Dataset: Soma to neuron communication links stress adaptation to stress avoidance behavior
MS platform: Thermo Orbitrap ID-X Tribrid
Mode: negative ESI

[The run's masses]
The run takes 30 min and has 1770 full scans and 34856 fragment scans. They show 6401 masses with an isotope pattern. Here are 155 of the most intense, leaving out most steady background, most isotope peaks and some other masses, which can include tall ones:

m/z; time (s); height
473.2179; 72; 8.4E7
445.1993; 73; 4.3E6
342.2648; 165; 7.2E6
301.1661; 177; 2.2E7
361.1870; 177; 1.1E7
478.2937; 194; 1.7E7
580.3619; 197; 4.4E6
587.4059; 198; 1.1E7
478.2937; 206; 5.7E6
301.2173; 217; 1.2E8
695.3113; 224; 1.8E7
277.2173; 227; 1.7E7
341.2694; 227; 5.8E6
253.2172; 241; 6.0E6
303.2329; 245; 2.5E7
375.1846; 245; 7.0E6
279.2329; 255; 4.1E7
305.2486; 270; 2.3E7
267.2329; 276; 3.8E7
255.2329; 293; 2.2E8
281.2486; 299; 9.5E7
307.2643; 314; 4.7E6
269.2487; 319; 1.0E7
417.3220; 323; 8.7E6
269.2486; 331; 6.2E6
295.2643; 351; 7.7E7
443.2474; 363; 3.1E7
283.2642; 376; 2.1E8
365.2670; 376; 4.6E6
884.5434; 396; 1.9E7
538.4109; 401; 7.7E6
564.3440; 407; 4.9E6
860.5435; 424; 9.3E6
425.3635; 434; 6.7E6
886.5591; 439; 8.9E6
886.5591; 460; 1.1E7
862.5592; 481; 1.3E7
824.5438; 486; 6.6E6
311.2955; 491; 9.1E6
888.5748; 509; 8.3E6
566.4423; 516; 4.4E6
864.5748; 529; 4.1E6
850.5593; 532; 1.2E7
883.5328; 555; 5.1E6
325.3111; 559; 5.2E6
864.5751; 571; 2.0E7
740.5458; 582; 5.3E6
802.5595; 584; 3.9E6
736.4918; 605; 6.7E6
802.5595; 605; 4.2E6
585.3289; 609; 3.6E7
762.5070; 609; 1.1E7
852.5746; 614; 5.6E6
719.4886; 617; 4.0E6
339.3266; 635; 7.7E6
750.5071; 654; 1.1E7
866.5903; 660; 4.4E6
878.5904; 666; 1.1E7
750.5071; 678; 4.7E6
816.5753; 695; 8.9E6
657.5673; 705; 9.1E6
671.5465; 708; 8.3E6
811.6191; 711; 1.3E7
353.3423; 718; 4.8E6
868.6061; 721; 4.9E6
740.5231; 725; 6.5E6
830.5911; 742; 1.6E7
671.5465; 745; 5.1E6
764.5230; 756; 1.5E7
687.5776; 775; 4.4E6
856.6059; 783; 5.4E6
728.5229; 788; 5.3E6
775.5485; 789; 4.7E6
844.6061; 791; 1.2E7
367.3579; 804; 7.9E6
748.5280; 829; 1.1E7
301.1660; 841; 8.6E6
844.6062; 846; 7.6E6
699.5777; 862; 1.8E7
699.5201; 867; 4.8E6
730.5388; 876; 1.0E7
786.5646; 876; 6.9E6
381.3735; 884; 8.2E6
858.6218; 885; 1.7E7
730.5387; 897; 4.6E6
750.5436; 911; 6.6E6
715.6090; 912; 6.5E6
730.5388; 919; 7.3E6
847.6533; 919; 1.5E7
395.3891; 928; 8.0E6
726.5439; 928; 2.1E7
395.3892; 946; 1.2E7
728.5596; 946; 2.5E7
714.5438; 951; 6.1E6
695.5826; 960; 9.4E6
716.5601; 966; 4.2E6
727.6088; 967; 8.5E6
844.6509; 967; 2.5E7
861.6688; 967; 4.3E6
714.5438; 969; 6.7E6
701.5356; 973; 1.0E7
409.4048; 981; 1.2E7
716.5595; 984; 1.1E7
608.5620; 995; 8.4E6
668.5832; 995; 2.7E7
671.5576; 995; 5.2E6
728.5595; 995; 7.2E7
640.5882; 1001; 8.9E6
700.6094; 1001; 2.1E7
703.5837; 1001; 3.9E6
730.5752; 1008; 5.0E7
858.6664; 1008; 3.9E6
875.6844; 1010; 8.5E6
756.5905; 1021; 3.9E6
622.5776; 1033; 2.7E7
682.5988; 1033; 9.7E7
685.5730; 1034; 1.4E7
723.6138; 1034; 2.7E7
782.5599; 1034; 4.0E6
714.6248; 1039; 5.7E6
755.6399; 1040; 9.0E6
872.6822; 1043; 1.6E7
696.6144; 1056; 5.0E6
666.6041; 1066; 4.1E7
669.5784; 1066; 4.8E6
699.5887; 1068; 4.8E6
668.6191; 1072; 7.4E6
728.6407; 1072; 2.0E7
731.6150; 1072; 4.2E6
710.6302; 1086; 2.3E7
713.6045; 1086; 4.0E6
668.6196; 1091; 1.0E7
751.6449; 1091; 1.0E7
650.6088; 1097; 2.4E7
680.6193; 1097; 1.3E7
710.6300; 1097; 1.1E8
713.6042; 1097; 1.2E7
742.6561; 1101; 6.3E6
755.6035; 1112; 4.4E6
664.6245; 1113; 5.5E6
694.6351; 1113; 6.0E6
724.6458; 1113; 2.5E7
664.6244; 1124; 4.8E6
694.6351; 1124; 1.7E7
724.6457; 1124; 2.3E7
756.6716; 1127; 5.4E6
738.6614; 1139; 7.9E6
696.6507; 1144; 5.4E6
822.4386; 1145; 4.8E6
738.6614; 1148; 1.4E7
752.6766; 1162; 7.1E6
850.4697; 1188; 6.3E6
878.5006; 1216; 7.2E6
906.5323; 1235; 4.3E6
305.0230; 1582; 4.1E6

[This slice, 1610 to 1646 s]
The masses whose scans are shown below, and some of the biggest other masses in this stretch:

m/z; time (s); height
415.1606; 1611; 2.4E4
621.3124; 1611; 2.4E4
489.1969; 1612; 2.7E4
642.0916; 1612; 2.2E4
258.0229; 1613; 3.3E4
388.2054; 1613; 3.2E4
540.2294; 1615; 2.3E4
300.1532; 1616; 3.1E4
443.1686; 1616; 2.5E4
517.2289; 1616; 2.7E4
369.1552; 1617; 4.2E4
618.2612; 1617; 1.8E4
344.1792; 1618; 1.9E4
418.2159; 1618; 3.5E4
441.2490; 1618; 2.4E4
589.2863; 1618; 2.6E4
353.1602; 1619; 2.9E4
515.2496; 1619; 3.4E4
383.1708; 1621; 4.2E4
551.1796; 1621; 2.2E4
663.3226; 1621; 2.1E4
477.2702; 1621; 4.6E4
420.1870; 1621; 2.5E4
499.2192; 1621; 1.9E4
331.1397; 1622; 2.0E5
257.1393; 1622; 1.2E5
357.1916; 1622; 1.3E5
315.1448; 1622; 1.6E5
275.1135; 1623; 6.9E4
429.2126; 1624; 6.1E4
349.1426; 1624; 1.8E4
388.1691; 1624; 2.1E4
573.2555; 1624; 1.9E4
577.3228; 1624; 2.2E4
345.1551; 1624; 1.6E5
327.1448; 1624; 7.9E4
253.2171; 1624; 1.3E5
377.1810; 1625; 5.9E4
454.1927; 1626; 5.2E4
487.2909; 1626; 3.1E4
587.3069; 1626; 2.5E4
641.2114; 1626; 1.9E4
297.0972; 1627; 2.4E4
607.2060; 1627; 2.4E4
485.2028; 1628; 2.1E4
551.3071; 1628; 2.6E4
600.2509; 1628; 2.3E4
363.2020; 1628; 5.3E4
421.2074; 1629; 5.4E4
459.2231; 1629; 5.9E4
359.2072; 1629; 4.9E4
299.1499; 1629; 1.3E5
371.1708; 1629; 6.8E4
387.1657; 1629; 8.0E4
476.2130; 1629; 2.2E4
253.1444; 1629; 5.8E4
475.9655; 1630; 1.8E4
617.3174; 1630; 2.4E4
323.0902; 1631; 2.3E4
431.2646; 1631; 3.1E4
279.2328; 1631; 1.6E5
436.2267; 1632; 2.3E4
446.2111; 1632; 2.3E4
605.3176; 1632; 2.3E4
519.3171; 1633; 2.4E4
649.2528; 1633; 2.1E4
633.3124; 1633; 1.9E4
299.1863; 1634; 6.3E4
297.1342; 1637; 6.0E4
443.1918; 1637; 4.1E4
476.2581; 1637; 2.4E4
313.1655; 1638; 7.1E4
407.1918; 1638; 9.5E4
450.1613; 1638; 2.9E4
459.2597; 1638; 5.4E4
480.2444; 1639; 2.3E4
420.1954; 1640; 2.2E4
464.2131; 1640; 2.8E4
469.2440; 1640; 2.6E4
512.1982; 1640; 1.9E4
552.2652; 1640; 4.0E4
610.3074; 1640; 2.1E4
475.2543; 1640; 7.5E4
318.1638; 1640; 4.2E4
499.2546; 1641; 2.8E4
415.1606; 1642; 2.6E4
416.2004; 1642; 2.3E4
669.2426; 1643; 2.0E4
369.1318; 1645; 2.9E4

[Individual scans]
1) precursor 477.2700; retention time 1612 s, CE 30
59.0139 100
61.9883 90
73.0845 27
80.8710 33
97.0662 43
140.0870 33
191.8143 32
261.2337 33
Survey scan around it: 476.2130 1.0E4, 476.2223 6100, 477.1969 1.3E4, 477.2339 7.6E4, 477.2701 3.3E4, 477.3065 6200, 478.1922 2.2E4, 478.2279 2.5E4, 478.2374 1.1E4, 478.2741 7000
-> Ion formula probably C23H41O10-. Another ion of the same compound would help confirm this. Some main peaks are unassigned, so the spectrum may be mixed. The spectrum may be mixed.

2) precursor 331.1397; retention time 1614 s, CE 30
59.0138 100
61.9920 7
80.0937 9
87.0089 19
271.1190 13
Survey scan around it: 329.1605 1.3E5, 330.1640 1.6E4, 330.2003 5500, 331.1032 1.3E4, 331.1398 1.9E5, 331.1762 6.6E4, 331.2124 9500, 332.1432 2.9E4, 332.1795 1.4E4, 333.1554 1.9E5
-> Ion formula C15H23O8-; adduct and structure open.
Peak formulas, by exact mass:
  59.0138: C2H3O2-
  87.0089: C3H3O3-
  271.1190: C13H19O6- (loss of C2H4O2)

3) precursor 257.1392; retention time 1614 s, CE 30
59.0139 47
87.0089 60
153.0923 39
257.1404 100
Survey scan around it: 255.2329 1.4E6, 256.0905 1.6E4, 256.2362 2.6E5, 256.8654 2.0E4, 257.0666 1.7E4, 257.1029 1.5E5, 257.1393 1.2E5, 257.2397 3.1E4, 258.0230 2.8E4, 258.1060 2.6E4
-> Ion formula C13H21O5-; adduct and structure open.
Peak formulas, by exact mass:
  59.0139: C2H3O2- (loss of C11H18O3)
  87.0089: C3H3O3- (loss of C10H18O2)
  153.0923: C9H13O2- (loss of C4H8O3)
  257.1404: C13H21O5- precursor

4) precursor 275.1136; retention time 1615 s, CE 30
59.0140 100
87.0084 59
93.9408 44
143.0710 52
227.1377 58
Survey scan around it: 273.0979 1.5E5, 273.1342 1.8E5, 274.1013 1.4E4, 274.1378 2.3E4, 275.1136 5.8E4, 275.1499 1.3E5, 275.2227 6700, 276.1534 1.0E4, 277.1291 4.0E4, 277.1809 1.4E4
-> Ion formula C12H19O7-; adduct and structure open.
Peak formulas, by exact mass:
  59.0140: C2H3O2-
  87.0084: C3H3O3- (loss of C9H16O4)
  143.0710: C7H11O3- (loss of C5H8O4)

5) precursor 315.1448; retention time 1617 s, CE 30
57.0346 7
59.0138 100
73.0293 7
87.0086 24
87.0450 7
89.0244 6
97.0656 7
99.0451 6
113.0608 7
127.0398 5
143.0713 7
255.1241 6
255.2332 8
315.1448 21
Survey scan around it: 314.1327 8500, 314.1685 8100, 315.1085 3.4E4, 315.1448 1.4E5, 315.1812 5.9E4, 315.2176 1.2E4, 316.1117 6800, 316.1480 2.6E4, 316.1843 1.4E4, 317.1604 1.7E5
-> Ion formula probably C15H23O7-.
Peak formulas, by exact mass:
  57.0346: C3H5O-
  59.0138: C2H3O2-
  73.0293: C3H5O2-
  87.0086: C3H3O3-
  87.0450: C4H7O2-
  89.0244: C3H5O3-
  97.0656: C6H9O-
  99.0451: C5H7O2-
  113.0608: C6H9O2-
  127.0398: C6H7O3- (loss of C9H16O4)
  143.0713: C7H11O3- (loss of C8H12O4)
  255.1241: C13H19O5- (loss of C2H4O2)
  315.1448: C15H23O7- precursor

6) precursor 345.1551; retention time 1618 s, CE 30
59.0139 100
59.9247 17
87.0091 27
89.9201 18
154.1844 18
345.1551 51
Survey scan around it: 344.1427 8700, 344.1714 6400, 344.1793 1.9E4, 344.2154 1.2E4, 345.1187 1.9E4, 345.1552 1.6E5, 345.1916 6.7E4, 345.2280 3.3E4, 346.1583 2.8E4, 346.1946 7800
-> Ion formula C16H25O8-; adduct and structure open.
Peak formulas, by exact mass:
  59.0139: C2H3O2-
  87.0091: C3H3O3-
  345.1551: C16H25O8- precursor

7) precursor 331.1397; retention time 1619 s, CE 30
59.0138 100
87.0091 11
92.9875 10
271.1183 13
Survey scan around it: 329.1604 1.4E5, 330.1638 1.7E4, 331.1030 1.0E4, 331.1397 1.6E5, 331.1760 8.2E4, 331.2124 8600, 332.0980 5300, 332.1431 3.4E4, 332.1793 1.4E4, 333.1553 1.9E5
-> Ion formula C15H23O8-; adduct and structure open.
Peak formulas, by exact mass:
  59.0138: C2H3O2-
  87.0091: C3H3O3-
  271.1183: C13H19O6- (loss of C2H4O2)

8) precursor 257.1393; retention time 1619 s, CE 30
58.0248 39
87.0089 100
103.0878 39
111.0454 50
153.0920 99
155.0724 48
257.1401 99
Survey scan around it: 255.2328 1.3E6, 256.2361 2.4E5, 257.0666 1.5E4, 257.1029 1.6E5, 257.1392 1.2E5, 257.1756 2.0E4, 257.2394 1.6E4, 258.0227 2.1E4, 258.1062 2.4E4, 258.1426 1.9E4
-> Ion formula C13H21O5-; adduct and structure open.
Peak formulas, by exact mass:
  87.0089: C3H3O3- (loss of C10H18O2)
  111.0454: C6H7O2- (loss of C7H14O3)
  153.0920: C9H13O2- (loss of C4H8O3)
  155.0724: C8H11O3- (loss of C5H10O2)
  257.1401: C13H21O5- precursor

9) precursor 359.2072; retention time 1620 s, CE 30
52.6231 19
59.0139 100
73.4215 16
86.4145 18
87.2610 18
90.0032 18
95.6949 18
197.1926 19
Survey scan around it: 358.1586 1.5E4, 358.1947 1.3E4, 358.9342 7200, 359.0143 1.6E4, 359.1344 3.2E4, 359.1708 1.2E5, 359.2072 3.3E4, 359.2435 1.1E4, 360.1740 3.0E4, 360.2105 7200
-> Ion formula probably C18H31O7-. The spectrum may be mixed.

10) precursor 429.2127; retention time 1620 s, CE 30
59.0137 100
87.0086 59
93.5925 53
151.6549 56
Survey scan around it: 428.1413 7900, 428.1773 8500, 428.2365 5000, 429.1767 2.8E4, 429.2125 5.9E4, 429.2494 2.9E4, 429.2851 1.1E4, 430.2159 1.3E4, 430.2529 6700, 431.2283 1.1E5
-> Ion formula probably C21H33O9-. The spectrum may be mixed.
Peak formulas, by exact mass:
  59.0137: C2H3O2-
  87.0086: C3H3O3-

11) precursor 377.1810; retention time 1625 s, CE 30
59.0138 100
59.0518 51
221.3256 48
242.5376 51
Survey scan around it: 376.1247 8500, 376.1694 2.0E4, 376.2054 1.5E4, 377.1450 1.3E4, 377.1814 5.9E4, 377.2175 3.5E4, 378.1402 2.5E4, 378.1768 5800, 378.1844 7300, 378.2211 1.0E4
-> Ion formula probably C17H29O9-. A better scan would help confirm this. Some main peaks are unassigned, so the spectrum may be mixed.

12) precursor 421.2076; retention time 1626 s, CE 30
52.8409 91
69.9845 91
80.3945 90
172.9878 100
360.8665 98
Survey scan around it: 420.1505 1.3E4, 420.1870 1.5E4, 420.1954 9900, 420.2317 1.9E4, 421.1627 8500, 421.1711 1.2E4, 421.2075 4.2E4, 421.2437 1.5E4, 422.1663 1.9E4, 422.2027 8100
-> Ion formula probably C19H33O10-. A better scan would help confirm this. Some main peaks are unassigned, so the spectrum may be mixed. The spectrum may be mixed.

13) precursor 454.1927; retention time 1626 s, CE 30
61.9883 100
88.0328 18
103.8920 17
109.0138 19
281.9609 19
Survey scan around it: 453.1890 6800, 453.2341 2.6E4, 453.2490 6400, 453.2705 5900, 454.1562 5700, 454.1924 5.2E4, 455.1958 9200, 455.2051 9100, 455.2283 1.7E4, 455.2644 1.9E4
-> Ion formula probably C18H32NO12-.
Peak formulas, by exact mass:
  88.0328: C7H4-•
  109.0138: C2H5O5-

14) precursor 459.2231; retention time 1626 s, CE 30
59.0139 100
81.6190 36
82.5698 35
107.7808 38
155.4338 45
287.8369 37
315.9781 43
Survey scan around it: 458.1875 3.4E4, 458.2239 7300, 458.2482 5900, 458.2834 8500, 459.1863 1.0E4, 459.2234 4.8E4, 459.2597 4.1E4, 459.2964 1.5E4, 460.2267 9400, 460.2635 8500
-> Ion formula probably C22H35O10-. A better scan would help confirm this. Some main peaks are unassigned, so the spectrum may be mixed. The spectrum may be mixed.

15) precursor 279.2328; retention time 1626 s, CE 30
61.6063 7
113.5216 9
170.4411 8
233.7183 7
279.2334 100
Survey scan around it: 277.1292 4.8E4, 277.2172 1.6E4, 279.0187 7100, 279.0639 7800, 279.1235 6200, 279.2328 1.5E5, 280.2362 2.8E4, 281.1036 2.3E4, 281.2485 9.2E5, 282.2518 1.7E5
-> Ion formula C18H31O2-; adduct and structure open. A better scan would help confirm this.

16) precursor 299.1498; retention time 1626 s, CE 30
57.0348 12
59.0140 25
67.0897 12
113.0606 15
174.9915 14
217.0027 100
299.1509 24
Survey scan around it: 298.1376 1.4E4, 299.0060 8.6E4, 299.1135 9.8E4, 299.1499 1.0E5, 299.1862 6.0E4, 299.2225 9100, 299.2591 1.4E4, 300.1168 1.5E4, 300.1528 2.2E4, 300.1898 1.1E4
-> Ion formula probably C15H23O6-. Another ion of the same compound would help confirm this. Some main peaks are unassigned, so the spectrum may be mixed. The spectrum may be mixed.

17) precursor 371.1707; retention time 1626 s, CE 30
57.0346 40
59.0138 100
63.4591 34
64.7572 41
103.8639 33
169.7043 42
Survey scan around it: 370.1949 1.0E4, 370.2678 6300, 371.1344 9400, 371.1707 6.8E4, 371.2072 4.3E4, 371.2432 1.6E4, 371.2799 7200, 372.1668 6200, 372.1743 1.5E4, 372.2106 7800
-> Ion formula C18H27O8-; adduct and structure open. Some main peaks are unassigned, so the spectrum may be mixed. The spectrum may be mixed.

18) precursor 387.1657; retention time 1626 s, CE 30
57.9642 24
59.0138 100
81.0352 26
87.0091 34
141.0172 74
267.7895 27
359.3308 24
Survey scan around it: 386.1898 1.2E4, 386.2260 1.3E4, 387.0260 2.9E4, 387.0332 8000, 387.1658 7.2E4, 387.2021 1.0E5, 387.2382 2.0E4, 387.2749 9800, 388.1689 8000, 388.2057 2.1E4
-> Ion formula probably C18H27O9-. A better scan would help confirm this. The spectrum may be mixed.
Peak formulas, by exact mass:
  59.0138: C2H3O2-
  81.0352: C5H5O-
  87.0091: C3H3O3-

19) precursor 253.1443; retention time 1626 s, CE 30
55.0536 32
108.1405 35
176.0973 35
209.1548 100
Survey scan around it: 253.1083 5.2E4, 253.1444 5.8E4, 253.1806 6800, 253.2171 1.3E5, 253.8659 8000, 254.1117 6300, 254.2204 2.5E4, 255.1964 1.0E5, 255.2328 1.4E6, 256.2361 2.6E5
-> C14H21O4-; most likely C14H22O4 as [M-H]-. No structure assigned. The spectrum may be mixed.

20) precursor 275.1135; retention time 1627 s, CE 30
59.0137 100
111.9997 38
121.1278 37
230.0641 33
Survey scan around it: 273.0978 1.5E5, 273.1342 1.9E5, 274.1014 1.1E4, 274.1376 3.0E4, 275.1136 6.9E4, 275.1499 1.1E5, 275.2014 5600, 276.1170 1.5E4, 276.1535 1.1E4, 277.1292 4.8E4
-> Ion formula probably C12H19O7-. The spectrum may be mixed.

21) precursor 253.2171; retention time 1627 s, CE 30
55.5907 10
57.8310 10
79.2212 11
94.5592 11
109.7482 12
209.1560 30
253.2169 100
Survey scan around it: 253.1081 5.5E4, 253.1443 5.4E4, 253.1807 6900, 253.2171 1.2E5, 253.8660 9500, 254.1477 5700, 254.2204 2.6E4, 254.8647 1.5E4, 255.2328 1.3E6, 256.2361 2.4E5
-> Ion formula C16H29O2-; adduct and structure open. A better scan would help confirm this. The spectrum may be mixed.

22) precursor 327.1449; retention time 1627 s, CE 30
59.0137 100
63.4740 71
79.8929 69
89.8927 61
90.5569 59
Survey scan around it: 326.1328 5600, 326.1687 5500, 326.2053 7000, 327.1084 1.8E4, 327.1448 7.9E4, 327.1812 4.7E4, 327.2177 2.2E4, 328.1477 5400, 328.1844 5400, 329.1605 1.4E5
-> Ion formula probably C16H23O7-. A better scan would help confirm this. Some main peaks are unassigned, so the spectrum may be mixed. The spectrum may be mixed.

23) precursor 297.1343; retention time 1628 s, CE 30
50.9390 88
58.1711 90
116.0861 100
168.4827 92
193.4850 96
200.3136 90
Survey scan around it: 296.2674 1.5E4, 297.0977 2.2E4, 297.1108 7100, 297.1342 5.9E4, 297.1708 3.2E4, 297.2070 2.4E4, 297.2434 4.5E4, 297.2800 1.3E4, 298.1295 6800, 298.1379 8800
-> Ion formula probably C15H21O6-. A better scan would help confirm this. Some main peaks are unassigned, so the spectrum may be mixed. The spectrum may be mixed.

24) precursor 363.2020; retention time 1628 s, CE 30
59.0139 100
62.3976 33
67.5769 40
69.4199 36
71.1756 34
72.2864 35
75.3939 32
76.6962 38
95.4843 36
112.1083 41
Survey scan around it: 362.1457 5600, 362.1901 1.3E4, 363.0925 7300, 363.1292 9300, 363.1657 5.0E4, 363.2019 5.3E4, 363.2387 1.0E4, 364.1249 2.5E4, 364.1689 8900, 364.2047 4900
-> Ion formula C17H31O8-; adduct and structure open. A better scan would help confirm this. Some main peaks are unassigned, so the spectrum may be mixed. The spectrum may be mixed.

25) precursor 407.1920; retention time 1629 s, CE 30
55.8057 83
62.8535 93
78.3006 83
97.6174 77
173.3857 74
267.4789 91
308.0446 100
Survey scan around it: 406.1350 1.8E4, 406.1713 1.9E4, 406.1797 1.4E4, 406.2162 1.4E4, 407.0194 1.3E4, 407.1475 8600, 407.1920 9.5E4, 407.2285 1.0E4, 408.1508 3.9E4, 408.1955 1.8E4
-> Ion formula probably C18H31O10-. A better scan would help confirm this. Some main peaks are unassigned, so the spectrum may be mixed.

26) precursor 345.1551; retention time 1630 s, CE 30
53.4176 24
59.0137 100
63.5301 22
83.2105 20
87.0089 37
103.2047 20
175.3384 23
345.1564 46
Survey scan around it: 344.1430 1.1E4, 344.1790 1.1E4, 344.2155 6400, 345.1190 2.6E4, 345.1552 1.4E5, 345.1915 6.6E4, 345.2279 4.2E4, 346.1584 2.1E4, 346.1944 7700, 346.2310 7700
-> Ion formula C16H25O8-; adduct and structure open. A better scan would help confirm this. The spectrum may be mixed.
Peak formulas, by exact mass:
  59.0137: C2H3O2-
  87.0089: C3H3O3-
  345.1564: C16H25O8- precursor

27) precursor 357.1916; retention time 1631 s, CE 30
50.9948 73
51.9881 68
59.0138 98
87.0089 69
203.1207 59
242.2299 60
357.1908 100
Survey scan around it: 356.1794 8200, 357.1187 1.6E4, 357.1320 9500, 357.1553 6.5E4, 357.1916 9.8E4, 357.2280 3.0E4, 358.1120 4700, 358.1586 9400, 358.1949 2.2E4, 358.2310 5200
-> Ion formula C18H29O7-; adduct and structure open. A better scan would help confirm this. The spectrum may be mixed.

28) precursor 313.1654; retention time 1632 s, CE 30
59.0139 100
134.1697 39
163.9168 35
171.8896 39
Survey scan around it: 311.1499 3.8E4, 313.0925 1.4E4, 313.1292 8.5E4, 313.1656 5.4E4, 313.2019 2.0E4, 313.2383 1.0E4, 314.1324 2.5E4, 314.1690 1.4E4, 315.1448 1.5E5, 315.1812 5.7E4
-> Ion formula probably C16H25O6-. The spectrum may be mixed.

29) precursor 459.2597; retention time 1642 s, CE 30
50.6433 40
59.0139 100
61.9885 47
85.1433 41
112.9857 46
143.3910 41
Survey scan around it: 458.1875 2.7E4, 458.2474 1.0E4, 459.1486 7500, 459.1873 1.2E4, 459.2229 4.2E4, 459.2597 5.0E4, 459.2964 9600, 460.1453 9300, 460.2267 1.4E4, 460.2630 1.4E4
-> Ion formula probably C23H39O9-. A better scan would help confirm this. Some main peaks are unassigned, so the spectrum may be mixed. The spectrum may be mixed.

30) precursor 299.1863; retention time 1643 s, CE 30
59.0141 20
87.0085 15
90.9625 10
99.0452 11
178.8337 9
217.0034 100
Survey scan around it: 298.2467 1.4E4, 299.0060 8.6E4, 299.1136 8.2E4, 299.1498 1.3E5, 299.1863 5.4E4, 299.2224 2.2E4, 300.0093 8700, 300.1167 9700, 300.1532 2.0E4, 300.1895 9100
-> Ion formula probably C16H27O5-. Another ion of the same compound would help confirm this. Some main peaks are unassigned, so the spectrum may be mixed. The spectrum may be mixed.

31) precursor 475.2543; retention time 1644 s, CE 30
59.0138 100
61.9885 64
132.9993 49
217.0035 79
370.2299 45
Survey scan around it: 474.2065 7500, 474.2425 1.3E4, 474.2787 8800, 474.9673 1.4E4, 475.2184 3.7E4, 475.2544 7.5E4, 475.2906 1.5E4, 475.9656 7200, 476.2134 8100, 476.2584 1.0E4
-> Ion formula probably C23H39O10-. Another ion of the same compound would help confirm this. Some main peaks are unassigned, so the spectrum may be mixed. The spectrum may be mixed.

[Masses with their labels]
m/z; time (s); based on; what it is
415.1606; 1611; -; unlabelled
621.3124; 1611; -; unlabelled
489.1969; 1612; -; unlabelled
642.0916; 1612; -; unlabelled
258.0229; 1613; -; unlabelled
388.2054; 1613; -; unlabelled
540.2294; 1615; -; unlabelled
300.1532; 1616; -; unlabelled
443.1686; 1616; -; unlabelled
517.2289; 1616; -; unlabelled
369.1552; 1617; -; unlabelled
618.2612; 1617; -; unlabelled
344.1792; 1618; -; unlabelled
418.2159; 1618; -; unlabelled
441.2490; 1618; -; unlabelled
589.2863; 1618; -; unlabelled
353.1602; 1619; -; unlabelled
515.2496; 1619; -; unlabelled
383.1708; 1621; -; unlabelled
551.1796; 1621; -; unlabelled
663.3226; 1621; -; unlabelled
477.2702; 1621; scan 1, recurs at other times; tentatively C23H41O10- (the spectrum may be mixed) (perhaps background, or a peak's tail)
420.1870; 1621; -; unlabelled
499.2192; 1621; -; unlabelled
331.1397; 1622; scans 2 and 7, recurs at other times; C15H23O8- (perhaps background, or a peak's tail)
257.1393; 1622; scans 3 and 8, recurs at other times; C13H21O5- (perhaps background, or a peak's tail)
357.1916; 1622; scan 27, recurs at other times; probably C18H29O7- (the spectrum may be mixed) (perhaps background, or a peak's tail)
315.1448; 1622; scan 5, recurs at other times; tentatively C15H23O7- (perhaps background, or a peak's tail)
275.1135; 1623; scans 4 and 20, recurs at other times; C12H19O7- (perhaps background, or a peak's tail)
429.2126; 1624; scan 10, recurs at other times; tentatively C21H33O9- (the spectrum may be mixed) (perhaps background, or a peak's tail)
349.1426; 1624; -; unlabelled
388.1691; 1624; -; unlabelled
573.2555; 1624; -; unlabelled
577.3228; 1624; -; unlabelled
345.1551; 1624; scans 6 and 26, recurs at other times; C16H25O8- (perhaps background, or a peak's tail)
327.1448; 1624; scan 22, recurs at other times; tentatively C16H23O7- (the spectrum may be mixed) (perhaps background, or a peak's tail)
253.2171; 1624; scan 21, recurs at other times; probably C16H29O2- (the spectrum may be mixed) (perhaps background, or a peak's tail)
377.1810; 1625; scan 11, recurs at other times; tentatively C17H29O9- (the spectrum may be mixed) (perhaps background, or a peak's tail)
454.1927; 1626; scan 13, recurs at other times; tentatively C18H32NO12- (perhaps background, or a peak's tail)
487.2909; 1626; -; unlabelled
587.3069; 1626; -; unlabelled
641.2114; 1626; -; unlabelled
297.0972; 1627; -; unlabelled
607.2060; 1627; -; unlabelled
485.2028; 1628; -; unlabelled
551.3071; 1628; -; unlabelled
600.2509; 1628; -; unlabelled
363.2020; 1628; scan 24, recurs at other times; probably C17H31O8- (the spectrum may be mixed) (perhaps background, or a peak's tail)
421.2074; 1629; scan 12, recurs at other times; tentatively C19H33O10- (the spectrum may be mixed) (perhaps background, or a peak's tail)
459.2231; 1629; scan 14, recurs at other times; tentatively C22H35O10- (the spectrum may be mixed) (perhaps background, or a peak's tail)
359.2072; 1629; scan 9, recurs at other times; tentatively C18H31O7- (the spectrum may be mixed) (perhaps background, or a peak's tail)
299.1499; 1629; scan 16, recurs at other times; tentatively C15H23O6- (the spectrum may be mixed) (perhaps background, or a peak's tail)
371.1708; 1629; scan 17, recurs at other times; probably C18H27O8- (the spectrum may be mixed) (perhaps background, or a peak's tail)
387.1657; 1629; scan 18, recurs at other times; tentatively C18H27O9- (the spectrum may be mixed) (perhaps background, or a peak's tail)
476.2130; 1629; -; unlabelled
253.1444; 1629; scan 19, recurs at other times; probably C14H22O4 [M-H]- (the spectrum may be mixed) (perhaps background, or a peak's tail)
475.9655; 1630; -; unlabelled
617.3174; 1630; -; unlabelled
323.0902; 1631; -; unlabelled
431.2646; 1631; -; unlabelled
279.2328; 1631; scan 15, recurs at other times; probably C18H31O2- (perhaps background, or a peak's tail)
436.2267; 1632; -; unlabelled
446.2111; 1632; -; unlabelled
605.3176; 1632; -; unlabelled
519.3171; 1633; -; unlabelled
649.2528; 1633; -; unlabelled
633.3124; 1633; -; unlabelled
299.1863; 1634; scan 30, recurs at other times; tentatively C16H27O5- (the spectrum may be mixed) (perhaps background, or a peak's tail)
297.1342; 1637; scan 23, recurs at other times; tentatively C15H21O6- (the spectrum may be mixed) (perhaps background, or a peak's tail)
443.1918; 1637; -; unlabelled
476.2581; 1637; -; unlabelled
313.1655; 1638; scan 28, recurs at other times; tentatively C16H25O6- (the spectrum may be mixed) (perhaps background, or a peak's tail)
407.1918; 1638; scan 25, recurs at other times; tentatively C18H31O10- (the spectrum may be mixed) (perhaps background, or a peak's tail)
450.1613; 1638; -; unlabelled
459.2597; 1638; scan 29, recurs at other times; tentatively C23H39O9- (the spectrum may be mixed) (perhaps background, or a peak's tail)
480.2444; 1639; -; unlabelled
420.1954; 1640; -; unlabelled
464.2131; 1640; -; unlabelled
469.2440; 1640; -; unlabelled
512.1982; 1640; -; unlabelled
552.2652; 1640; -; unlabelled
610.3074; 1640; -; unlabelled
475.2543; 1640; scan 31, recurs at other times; tentatively C23H39O10- (the spectrum may be mixed) (perhaps background, or a peak's tail)
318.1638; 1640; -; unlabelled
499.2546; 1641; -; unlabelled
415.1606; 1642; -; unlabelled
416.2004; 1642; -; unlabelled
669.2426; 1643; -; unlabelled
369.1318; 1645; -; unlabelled